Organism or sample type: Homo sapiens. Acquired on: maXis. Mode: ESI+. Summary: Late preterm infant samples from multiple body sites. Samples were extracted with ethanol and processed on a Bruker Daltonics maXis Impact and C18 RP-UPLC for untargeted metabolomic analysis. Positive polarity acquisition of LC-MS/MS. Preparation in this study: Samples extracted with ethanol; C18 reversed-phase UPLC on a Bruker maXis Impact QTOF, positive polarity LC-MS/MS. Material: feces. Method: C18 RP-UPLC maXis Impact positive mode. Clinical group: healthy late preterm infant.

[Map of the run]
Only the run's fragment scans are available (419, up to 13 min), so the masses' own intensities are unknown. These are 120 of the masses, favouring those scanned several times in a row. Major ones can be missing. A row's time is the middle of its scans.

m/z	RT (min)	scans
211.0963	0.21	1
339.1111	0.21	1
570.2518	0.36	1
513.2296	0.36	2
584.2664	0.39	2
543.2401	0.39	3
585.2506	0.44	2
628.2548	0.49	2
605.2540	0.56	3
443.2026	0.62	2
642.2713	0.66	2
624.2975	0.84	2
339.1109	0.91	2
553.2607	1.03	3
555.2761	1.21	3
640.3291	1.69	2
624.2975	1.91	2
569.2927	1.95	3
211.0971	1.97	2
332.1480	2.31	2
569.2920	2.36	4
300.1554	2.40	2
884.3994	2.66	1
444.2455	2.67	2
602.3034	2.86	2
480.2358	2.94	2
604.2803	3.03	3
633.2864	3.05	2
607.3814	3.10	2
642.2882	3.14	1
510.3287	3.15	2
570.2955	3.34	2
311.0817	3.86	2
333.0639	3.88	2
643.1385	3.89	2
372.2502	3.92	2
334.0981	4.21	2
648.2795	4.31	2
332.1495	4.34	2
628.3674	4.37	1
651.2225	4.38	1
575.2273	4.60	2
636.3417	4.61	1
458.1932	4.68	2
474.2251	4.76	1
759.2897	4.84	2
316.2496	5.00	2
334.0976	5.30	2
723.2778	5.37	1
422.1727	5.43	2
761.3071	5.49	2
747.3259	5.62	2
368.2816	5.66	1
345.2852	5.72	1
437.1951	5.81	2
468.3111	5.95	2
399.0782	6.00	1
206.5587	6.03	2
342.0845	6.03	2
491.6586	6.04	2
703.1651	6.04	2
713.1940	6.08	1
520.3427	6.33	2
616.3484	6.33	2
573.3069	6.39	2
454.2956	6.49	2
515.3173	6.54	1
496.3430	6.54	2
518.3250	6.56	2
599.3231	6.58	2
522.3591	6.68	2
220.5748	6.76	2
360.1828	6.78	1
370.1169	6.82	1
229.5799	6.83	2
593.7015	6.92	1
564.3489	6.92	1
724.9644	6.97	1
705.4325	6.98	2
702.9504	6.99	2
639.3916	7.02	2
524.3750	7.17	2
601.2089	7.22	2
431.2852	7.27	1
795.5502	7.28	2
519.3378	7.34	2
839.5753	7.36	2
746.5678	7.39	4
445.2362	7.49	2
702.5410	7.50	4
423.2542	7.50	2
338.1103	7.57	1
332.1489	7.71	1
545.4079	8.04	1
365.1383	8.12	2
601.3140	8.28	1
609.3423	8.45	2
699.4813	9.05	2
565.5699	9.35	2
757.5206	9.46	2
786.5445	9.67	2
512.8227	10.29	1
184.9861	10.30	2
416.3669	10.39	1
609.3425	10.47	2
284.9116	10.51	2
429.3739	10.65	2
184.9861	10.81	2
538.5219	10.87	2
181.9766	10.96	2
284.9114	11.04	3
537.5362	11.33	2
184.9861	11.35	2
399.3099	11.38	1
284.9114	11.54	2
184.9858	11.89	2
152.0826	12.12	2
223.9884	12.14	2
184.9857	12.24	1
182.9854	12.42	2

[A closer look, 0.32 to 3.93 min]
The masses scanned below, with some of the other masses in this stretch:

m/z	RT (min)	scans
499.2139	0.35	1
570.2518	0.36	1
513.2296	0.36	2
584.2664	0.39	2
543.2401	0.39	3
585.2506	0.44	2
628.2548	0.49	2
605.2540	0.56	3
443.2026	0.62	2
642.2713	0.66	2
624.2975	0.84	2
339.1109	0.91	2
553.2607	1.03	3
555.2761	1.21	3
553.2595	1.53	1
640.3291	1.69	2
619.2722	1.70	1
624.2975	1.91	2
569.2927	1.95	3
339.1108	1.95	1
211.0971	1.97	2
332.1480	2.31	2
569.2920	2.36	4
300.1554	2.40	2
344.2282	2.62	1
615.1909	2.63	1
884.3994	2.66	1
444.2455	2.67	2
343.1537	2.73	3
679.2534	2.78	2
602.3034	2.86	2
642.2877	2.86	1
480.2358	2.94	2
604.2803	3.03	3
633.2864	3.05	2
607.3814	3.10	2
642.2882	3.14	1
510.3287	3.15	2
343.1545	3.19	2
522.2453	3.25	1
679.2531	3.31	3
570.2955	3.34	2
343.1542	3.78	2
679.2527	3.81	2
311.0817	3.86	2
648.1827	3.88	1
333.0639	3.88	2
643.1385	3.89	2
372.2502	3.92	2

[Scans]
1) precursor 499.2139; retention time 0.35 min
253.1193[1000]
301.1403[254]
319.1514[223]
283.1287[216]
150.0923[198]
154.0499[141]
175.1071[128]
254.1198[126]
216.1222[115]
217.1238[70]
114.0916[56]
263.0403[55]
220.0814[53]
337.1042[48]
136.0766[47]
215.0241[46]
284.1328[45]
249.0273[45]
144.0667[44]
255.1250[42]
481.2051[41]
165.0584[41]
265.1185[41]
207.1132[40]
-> Losses from the precursor: C6H12O6 to 319.1514, C12H20O10 to 175.1071. Formula candidates: C19H35N2O13+ 0.32. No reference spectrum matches.

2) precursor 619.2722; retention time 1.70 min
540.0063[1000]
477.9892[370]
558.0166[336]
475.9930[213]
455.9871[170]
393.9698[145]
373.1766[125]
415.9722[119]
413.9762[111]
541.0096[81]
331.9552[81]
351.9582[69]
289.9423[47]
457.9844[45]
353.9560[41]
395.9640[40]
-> Ion formula probably C27H43N2O14+. A better scan would help confirm this. Much of the strong signal is not assigned to this ion.

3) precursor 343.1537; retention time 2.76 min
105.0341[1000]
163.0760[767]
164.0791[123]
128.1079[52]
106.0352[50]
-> [M+H]+ of C20H22O5; best candidate, uncertain: Di(propylene glycol) dibenzoate, CC(COCC(C)OC(=O)c1ccccc1)OC(=O)c1ccccc1. Class: Benzene and substituted derivatives.
Ranked candidates for C20H22O5 [M+H]+: Di(propylene glycol) dibenzoate, CC(COCC(C)OC(=O)c1ccccc1)OC(=O)c1ccccc1: 0.60; 2-(2-benzoyloxypropoxy)propyl benzoate, CC(COC(=O)c1ccccc1)OCC(C)OC(=O)c1ccccc1: 0.11; 3-(3-benzoyloxypropoxy)propyl benzoate, O=C(OCCCOCCCOC(=O)c1ccccc1)c1ccccc1: 0.10; 2-(1-benzoyloxypropan-2-yloxy)propyl benzoate, CC(COC(=O)c1ccccc1)OC(C)COC(=O)c1ccccc1: 0.09; other: 0.10
Assigned peaks: 105.0341: C7H5O+; 163.0760: C10H11O2+

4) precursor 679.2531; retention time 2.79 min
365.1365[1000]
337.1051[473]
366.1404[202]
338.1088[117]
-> Formula candidates: C33H44O13P+ 0.12. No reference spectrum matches.

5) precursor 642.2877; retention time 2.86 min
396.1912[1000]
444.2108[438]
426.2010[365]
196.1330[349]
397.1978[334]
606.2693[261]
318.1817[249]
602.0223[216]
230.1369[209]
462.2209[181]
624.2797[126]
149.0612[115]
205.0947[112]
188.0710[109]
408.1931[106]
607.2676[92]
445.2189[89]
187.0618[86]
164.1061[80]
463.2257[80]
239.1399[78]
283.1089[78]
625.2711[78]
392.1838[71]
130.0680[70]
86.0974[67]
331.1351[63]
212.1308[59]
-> Ion formula probably C29H44N3O13+.
Assigned peaks: 86.0974: C5H12N+; 149.0612: C9H9O2+; 164.1061: C10H14NO+; 187.0618: C8H11O5+; 188.0710: C11H10NO2+; 196.1330: C11H18NO2+; 230.1369: C11H20NO4+; 239.1399: C12H19N2O3+; 283.1089: C16H15N2O3+; 318.1817: C17H24N3O3+; 606.2693: C29H40N3O11+; 624.2797: C29H42N3O12+

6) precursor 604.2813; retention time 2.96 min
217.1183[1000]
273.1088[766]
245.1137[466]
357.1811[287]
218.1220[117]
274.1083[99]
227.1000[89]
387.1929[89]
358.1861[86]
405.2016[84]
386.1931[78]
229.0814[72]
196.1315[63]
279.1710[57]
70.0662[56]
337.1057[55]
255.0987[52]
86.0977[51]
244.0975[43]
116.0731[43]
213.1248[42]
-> Small ions: 86.0977 C5H12N+, 70.0662 C4H8N+. No confident formula. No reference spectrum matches.

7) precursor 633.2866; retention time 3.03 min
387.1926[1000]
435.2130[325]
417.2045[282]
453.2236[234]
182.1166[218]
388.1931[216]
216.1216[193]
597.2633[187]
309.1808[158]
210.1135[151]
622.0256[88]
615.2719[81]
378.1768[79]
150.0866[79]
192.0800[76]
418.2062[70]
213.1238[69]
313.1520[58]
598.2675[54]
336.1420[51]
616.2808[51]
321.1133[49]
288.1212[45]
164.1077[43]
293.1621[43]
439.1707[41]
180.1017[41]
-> Losses from the precursor: 2 H2O to 597.2633, C6H12O6 to 453.2236, C12H20O10 to 309.1808. No confident formula. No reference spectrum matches.

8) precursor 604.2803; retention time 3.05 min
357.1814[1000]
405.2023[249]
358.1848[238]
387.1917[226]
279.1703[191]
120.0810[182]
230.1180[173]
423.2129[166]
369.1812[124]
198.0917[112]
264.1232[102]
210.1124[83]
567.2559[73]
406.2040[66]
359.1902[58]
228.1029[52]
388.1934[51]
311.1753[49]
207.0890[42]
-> Formula candidates: C28H46NO11S+ 0.08. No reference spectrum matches.

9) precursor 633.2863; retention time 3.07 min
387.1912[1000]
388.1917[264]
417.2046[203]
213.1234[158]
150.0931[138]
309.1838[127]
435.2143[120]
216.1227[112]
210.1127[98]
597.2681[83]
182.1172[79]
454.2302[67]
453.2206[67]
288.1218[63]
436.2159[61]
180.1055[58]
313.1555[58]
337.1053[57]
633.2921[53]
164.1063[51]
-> Ion formula probably C27H42N6NaO10+. This ion alone may not settle the call.
Assigned peaks: 150.0931: C9H12NO+; 633.2921: precursor

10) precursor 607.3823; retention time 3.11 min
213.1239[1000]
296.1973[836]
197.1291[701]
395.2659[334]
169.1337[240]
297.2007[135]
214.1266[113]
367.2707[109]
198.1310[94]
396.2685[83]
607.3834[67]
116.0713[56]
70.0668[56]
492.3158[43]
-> [M+H]+ of C30H50N6O7; a weak lead is CC(C)C(NC(=O)C1CCCN1)C(=O)NC(C(=O)NC(C(=O)N1CCCC1C(=O)N1CCCC1C(=O)O)C(C)C)C(C)C or something close to it. Class: Polypeptides.
Assigned peaks: 70.0668: C4H8N+; 116.0713: C5H10NO2+; 169.1337: C9H17N2O+; 197.1291: C10H17N2O2+; 213.1239: C10H17N2O3+; 296.1973: C15H26N3O3+; 492.3158: C25H42N5O5+; 607.3834: precursor

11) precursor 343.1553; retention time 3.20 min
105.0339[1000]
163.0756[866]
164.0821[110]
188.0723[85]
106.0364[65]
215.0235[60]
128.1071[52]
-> [M+H]+ of C20H22O5; best candidate, uncertain: Di(propylene glycol) dibenzoate, CC(COCC(C)OC(=O)c1ccccc1)OC(=O)c1ccccc1. Class: Benzene and substituted derivatives.
Ranked candidates for C20H22O5 [M+H]+: Di(propylene glycol) dibenzoate, CC(COCC(C)OC(=O)c1ccccc1)OC(=O)c1ccccc1: 0.60; 2-(2-benzoyloxypropoxy)propyl benzoate, CC(COC(=O)c1ccccc1)OCC(C)OC(=O)c1ccccc1: 0.11; 3-(3-benzoyloxypropoxy)propyl benzoate, O=C(OCCCOCCCOC(=O)c1ccccc1)c1ccccc1: 0.10; 2-(1-benzoyloxypropan-2-yloxy)propyl benzoate, CC(COC(=O)c1ccccc1)OC(C)COC(=O)c1ccccc1: 0.09; other: 0.10
Assigned peaks: 105.0339: C7H5O+; 163.0756: C10H11O2+

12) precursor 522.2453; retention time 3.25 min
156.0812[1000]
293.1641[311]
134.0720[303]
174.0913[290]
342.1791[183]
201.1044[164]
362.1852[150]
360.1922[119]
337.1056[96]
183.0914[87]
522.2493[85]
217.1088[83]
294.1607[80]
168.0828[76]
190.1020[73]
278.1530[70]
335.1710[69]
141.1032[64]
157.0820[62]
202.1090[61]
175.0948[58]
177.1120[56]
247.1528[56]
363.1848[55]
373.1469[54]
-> C25H36N3O9+; most likely C25H35N3O9 as [M+H]+. No structure assigned. A better scan would help confirm this.
Ranked candidates for C25H35N3O9 [M+H]+: O=C(CNC(Cc1ccccc1)C(=O)N1CCCC1C(=O)N1CCCC1C(=O)O)C(O)C(O)C(O)CO (in silico): 0.10; O=C(O)C1CCCN1C(=O)C1CCCN1C(=O)C(Cc1ccccc1)NCC1(O)OC(CO)C(O)C1O (in silico): 0.03; other: 0.87
Assigned peaks: 134.0720: C7H8N3+; 141.1032: C7H13N2O+; 156.0812: C11H10N+; 168.0828: C12H10N+; 174.0913: C11H12NO+; 177.1120: C8H17O4+; 183.0914: C12H11N2+; 201.1044: C12H13N2O+; 217.1088: C10H17O5+; 247.1528: C12H23O5+; 293.1641: C19H21N2O+; 294.1607: C18H20N3O+; 335.1710: C15H27O8+; 337.1056: C15H17N2O7+; 360.1922: C19H26N3O4+; 522.2493: precursor

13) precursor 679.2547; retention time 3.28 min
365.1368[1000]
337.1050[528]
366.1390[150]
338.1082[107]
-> Ion formula probably C38H40NaO10+. This ion alone may not settle the call.

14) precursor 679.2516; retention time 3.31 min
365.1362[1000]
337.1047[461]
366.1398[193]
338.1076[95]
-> Ion formula probably C38H40NaO10+. This ion alone may not settle the call.

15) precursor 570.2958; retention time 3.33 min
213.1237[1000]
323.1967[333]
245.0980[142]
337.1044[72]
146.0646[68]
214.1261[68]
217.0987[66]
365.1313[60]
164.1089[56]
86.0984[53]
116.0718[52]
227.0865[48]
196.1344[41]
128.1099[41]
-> C26H44N5O7S+; most likely C26H43N5O7S as [M+H]+. No structure assigned. Class: Polypeptides.
Assigned peaks: 86.0984: C5H12N+; 116.0718: C5H10NO2+; 146.0646: C6H12NOS+; 196.1344: C11H18NO2+; 213.1237: C10H17N2O3+

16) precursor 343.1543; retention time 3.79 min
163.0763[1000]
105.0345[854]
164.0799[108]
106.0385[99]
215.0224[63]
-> [M+H]+ of C20H22O5; best candidate, uncertain: Di(propylene glycol) dibenzoate, CC(COCC(C)OC(=O)c1ccccc1)OC(=O)c1ccccc1. Class: Benzene and substituted derivatives.
Ranked candidates for C20H22O5 [M+H]+: Di(propylene glycol) dibenzoate, CC(COCC(C)OC(=O)c1ccccc1)OC(=O)c1ccccc1: 0.61; 2-(2-benzoyloxypropoxy)propyl benzoate, CC(COC(=O)c1ccccc1)OCC(C)OC(=O)c1ccccc1: 0.11; 3-(3-benzoyloxypropoxy)propyl benzoate, O=C(OCCCOCCCOC(=O)c1ccccc1)c1ccccc1: 0.10; 2-(1-benzoyloxypropan-2-yloxy)propyl benzoate, CC(COC(=O)c1ccccc1)OC(C)COC(=O)c1ccccc1: 0.09; other: 0.09
Assigned peaks: 105.0345: C7H5O+; 163.0763: C10H11O2+

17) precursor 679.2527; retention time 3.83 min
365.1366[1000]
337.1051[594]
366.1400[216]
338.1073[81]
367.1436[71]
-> Formula candidates: C40H39O10+ 0.16. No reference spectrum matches.

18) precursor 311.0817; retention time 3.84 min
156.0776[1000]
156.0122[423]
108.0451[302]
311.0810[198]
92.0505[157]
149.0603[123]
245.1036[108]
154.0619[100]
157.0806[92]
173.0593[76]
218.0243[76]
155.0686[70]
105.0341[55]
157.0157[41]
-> Likely Sulfadimethoxine, COc1cc(NS(=O)(=O)c2ccc(N)cc2)nc(OC)n1 (C12H14N4O4S, [M+H]+). Class: Benzene and substituted derivatives.
Ranked candidates for C12H14N4O4S [M+H]+: Sulfadimethoxine, COc1cc(NS(=O)(=O)c2ccc(N)cc2)nc(OC)n1: 0.79; sulphamoprine, COc1cc(OC)nc(NS(=O)(=O)c2ccc(N)cc2)n1: 0.09; Sulfadoxine, COc1ncnc(NS(=O)(=O)c2ccc(N)cc2)c1OC: 0.05; other: 0.07
Assigned peaks: 92.0505: C6H6N+ (piece *c1ccc(N)cc1); 105.0341: C7H5O+; 108.0451: C6H6NO+; 149.0603: C9H9O2+; 154.0619: C6H8N3O2+ (piece *Nc1cc(OC)nc(OC)n1); 156.0122: C6H6NO2S+ (piece *S(=O)(=O)c1ccc(N)cc1); 156.0776: C6H10N3O2+ (piece *Nc1cc(OC)nc(OC)n1); 218.0243: C6H8N3O4S+ (piece *S(=O)(=O)Nc1cc(OC)nc(OC)n1); 245.1036: C12H13N4O2+; 311.0810: precursor

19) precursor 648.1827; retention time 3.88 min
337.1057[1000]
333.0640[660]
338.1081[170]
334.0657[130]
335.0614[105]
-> No confident formula. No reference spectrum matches.

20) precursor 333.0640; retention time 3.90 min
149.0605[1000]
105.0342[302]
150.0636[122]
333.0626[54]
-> Appears at about the same time as scan 18, and the two masses fit one molecule, C12H14N4O4S, as [M+H]+ there and [M+Na]+ here. Likely Sulfadimethoxine, COc1cc(NS(=O)(=O)c2ccc(N)cc2)nc(OC)n1 (C12H14N4O4S, [M+Na]+). Class: Benzene and substituted derivatives. This ion alone may not settle the call.
Assigned peaks: 105.0342: C7H5O+; 149.0605: C9H9O2+; 333.0626: precursor

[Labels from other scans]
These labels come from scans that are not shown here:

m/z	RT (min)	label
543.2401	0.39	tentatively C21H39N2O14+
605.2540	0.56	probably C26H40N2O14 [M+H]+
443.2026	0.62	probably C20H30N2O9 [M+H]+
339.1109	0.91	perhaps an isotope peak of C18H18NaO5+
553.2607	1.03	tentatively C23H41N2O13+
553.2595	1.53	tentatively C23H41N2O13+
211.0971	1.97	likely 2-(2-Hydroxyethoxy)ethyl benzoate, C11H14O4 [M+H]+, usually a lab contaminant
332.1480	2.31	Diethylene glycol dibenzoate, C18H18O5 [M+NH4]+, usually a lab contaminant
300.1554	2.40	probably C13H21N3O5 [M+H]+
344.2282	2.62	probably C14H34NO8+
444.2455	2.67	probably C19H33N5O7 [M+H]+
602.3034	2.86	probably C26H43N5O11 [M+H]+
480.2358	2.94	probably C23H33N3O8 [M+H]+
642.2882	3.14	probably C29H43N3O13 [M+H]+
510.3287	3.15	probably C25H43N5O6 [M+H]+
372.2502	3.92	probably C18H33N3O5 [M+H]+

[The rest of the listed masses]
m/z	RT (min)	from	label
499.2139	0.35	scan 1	unassigned
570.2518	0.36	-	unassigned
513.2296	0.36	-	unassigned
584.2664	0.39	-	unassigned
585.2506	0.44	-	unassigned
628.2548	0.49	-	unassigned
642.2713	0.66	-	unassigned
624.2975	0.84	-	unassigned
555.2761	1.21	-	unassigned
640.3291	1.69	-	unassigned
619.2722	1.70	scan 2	tentatively C27H43N2O14+ (the spectrum may be mixed)
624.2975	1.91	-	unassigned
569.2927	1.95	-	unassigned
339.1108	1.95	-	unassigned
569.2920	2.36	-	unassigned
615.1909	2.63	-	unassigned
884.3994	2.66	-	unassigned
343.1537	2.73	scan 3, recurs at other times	tentatively Di(propylene glycol) dibenzoate, C20H22O5 [M+H]+, usually a lab contaminant (perhaps background, or a peak's tail)
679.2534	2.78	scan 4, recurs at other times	unassigned (perhaps background, or a peak's tail)
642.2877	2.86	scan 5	tentatively C29H44N3O13+
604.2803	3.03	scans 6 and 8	unassigned
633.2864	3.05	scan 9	tentatively C27H42N6NaO10+
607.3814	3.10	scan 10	tentatively CC(C)C(NC(=O)C1CCCN1)C(=O)NC(C(=O)NC(C(=O)N1CCCC1C(=O)N1CCCC1C(=O)O)C(C)C)C(C)C or an isomer, C30H50N6O7 [M+H]+
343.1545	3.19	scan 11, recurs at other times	tentatively Di(propylene glycol) dibenzoate, C20H22O5 [M+H]+, usually a lab contaminant (perhaps background, or a peak's tail)
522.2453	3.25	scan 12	probably C25H35N3O9 [M+H]+
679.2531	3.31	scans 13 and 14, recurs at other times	tentatively C38H40NaO10+ (perhaps background, or a peak's tail)
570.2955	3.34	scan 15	probably C26H43N5O7S [M+H]+
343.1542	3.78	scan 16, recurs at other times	tentatively Di(propylene glycol) dibenzoate, C20H22O5 [M+H]+, usually a lab contaminant (perhaps background, or a peak's tail)
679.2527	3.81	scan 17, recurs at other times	unassigned (perhaps background, or a peak's tail)
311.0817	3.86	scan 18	likely Sulfadimethoxine, C12H14N4O4S [M+H]+, often an added standard
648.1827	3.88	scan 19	unassigned
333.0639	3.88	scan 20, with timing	probably [M+Na]+ of the molecule that gives 311.0817 (likely Sulfadimethoxine), often an added standard
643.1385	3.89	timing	probably [2M+Na]+ of the molecule that gives 311.0817 (likely Sulfadimethoxine), often an added standard

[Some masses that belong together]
- At 3.86 min, 3 masses probably come from one molecule, likely Sulfadimethoxine (C12H14N4O4S), often an added standard: 311.0817 [M+H]+, 333.0639 [M+Na]+ and 643.1385 [2M+Na]+.